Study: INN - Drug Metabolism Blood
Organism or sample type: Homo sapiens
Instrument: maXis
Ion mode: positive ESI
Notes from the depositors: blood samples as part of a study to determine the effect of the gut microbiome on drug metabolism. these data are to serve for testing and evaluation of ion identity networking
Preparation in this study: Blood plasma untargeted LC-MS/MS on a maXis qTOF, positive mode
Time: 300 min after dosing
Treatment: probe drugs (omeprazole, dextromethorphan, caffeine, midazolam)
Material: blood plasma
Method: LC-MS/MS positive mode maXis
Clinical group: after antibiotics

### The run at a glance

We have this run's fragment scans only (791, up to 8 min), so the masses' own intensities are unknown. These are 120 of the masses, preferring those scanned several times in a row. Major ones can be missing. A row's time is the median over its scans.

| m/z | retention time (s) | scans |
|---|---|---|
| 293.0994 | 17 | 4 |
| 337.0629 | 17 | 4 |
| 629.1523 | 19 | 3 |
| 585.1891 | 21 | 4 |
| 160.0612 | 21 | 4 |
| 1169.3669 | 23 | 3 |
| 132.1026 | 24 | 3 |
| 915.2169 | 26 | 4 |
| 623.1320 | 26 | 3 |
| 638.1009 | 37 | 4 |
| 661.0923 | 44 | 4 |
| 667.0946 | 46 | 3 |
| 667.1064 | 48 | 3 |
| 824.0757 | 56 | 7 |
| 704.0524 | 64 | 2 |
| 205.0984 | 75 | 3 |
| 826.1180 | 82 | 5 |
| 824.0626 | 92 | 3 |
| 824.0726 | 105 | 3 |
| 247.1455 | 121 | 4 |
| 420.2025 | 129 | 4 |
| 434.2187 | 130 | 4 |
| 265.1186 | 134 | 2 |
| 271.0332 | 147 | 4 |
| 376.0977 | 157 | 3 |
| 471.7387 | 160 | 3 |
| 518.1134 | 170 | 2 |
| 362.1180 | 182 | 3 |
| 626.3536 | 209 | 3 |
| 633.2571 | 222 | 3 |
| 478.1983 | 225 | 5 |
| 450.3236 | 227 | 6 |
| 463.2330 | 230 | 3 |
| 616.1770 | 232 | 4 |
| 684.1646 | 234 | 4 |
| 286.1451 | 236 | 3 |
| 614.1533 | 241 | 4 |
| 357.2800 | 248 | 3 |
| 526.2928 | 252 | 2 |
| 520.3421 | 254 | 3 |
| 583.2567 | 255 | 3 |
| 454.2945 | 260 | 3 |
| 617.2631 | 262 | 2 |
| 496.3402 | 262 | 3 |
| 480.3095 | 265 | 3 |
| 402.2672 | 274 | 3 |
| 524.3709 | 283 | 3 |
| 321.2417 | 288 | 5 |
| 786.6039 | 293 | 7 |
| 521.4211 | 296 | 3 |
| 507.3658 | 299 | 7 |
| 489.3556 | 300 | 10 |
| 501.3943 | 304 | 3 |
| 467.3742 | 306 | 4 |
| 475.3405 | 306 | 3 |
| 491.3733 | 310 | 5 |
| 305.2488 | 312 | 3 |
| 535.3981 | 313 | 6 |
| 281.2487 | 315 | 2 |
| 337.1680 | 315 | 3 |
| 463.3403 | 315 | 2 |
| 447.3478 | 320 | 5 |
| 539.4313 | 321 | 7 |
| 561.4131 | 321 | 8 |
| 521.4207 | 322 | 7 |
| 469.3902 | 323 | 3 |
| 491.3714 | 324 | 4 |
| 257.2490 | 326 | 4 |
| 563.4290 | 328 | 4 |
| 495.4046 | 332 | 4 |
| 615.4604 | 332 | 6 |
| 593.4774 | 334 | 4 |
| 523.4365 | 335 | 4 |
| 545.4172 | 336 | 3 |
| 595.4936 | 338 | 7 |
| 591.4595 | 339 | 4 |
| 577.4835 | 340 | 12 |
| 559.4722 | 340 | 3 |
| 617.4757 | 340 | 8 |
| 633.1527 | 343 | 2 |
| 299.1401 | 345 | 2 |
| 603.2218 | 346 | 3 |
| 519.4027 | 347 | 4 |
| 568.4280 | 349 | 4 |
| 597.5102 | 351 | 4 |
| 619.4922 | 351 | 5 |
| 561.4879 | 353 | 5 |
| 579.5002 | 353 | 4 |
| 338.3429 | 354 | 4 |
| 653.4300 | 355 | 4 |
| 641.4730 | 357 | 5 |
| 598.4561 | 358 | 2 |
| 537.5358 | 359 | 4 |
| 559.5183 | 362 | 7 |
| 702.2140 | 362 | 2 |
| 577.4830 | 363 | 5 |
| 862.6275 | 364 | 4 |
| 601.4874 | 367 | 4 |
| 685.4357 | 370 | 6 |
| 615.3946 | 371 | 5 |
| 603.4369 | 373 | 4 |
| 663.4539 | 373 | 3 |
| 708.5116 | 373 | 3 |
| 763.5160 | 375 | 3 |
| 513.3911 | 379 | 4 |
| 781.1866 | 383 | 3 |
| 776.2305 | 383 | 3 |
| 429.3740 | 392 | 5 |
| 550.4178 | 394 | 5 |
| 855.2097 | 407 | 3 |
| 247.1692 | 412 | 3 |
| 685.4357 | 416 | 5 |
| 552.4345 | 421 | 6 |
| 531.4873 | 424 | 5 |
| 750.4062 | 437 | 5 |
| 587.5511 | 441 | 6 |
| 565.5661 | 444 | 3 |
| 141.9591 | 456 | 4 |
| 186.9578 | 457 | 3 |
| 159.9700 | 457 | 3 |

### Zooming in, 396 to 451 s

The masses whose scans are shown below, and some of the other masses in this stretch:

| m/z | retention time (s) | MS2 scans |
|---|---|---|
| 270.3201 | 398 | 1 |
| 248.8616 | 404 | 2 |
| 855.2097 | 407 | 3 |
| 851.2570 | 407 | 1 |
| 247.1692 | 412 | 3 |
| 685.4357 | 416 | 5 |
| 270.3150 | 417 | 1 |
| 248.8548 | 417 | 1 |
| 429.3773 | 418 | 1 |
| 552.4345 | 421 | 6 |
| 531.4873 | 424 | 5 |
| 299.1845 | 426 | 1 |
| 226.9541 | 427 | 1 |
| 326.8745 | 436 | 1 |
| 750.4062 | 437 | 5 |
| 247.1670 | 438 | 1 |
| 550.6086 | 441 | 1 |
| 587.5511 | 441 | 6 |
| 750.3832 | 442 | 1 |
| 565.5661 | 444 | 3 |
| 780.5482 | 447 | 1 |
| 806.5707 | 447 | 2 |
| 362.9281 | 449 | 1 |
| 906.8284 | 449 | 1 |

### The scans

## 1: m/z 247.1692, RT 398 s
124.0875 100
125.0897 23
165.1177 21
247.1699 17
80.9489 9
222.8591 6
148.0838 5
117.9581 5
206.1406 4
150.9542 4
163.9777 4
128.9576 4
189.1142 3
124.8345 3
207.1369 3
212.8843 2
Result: Ion formula probably C12H19N6+. This scan alone may not settle the call.
Peak formulas, by exact mass:
  247.1699 = C12H19N6+ precursor
  206.1406 = C10H16N5+ loss of C2H3N
  124.0875 = C6H10N3+

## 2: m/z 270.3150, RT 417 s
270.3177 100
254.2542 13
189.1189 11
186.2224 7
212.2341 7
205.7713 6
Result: Ion formula probably C18H40N+.

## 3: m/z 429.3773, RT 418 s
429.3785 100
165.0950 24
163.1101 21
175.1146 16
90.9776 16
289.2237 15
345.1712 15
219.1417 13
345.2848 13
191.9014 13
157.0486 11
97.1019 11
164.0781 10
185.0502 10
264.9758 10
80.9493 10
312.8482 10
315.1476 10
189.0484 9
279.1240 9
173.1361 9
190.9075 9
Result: Ion formula probably C29H49O2+. This scan alone may not settle the call. Much of the strong signal is not assigned to this ion.

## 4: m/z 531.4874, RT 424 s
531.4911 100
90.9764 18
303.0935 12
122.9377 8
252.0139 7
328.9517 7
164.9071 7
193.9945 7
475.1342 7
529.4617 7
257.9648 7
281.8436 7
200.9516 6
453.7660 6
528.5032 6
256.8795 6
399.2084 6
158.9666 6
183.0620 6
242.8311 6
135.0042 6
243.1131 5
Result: The ion is C32H64N2NaO2+. Another ion of the same compound would help confirm this.

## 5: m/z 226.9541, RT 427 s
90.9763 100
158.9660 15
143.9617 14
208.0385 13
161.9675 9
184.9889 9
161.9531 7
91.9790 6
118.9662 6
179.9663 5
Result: Reads as salt cluster ion. This scan alone may not settle the call.

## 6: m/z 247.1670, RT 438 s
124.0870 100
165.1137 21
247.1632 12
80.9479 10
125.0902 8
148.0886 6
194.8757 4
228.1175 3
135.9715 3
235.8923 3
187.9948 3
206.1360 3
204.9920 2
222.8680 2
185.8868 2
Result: Ion formula probably C12H19N6+. This scan alone may not settle the call.
Peak formulas, by exact mass:
  165.1137 = C8H13N4+ loss of C4H6N2
  148.0886 = C8H10N3+ loss of C4H9N3
  124.0870 = C6H10N3+

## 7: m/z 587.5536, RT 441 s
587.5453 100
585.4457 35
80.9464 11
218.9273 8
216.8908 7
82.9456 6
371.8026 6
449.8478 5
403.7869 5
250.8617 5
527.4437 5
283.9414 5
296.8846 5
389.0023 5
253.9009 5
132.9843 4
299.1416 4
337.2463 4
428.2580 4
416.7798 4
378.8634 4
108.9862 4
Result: The ion is C36H72N2NaO2+. Another ion of the same compound would help confirm this.

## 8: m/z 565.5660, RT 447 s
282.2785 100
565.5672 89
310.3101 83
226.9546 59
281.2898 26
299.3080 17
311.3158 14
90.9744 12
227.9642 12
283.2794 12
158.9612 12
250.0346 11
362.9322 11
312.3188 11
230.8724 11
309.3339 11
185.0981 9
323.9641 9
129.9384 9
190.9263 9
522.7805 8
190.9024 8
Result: Tentatively N-[2-(hexadecanoylamino)ethyl]octadecanamide, CCCCCCCCCCCCCCCCCC(=O)NCCNC(=O)CCCCCCCCCCCCCCC or a related isomer (C36H72N2O2, [M+H]+). This scan alone may not settle the call.
Peak formulas, by exact mass:
  565.5672 = C36H73N2O2+ precursor
  310.3101 = C20H40NO+
  299.3080 = C18H39N2O+
  282.2785 = C18H36NO+

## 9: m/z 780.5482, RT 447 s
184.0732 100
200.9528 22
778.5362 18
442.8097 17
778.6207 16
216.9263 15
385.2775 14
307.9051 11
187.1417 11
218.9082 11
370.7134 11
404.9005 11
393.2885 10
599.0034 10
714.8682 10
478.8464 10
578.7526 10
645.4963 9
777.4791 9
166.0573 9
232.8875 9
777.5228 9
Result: Tentatively the lipid PC 36:5 (C44H78NO8P, [M+H]+).

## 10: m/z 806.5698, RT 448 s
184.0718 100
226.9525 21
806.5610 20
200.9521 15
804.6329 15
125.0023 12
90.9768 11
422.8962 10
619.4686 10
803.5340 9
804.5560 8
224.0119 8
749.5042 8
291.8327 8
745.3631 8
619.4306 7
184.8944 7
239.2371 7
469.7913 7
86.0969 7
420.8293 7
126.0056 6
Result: Likely the lipid PC 38:6 (C46H80NO8P, [M+H]+).
Peak formulas, by exact mass:
  619.4686 = C34H68O7P+
  619.4306 = C33H64O8P+
  239.2371 = C16H31O+
  224.0119 = C9H7NO4P+
  184.0718 = C5H15NO4P+
  86.0969 = C5H12N+

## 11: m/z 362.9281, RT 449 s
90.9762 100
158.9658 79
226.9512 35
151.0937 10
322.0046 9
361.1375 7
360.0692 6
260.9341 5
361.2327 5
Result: Reads as salt cluster ion.

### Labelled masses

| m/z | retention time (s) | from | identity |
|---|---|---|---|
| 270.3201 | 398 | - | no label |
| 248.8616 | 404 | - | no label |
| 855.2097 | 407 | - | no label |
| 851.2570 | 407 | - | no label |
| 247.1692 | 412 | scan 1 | tentatively C12H19N6+ |
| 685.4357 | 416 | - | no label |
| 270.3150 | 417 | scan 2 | tentatively C18H40N+ |
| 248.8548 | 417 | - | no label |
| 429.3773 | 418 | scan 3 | tentatively C29H49O2+ (the spectrum may be mixed) |
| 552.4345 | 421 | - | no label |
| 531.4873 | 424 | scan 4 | probably C32H64N2NaO2+ |
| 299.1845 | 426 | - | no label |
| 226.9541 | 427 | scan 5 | probably a salt cluster ion |
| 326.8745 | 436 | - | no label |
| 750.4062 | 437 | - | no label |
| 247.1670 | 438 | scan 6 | tentatively C12H19N6+ |
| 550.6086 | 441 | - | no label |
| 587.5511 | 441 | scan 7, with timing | probably [M+Na]+ of the molecule that gives 565.5661 (tentatively N-[2-(hexadecanoylamino)ethyl]octadecanamide or an isomer), usually a lab contaminant |
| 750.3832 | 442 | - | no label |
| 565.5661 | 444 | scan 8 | tentatively N-[2-(hexadecanoylamino)ethyl]octadecanamide or an isomer, C36H72N2O2 [M+H]+, usually a lab contaminant |
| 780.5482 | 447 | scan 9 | tentatively PC 36:5, C44H78NO8P [M+H]+ |
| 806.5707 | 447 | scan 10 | likely PC 38:6, C46H80NO8P [M+H]+ |
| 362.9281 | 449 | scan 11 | probably a salt cluster ion |
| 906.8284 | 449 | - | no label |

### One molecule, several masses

- At 444 s, 2 masses probably come from one molecule, tentatively N-[2-(hexadecanoylamino)ethyl]octadecanamide or an isomer (C36H72N2O2), usually a lab contaminant: 565.5661 [M+H]+ and 587.5511 [M+Na]+.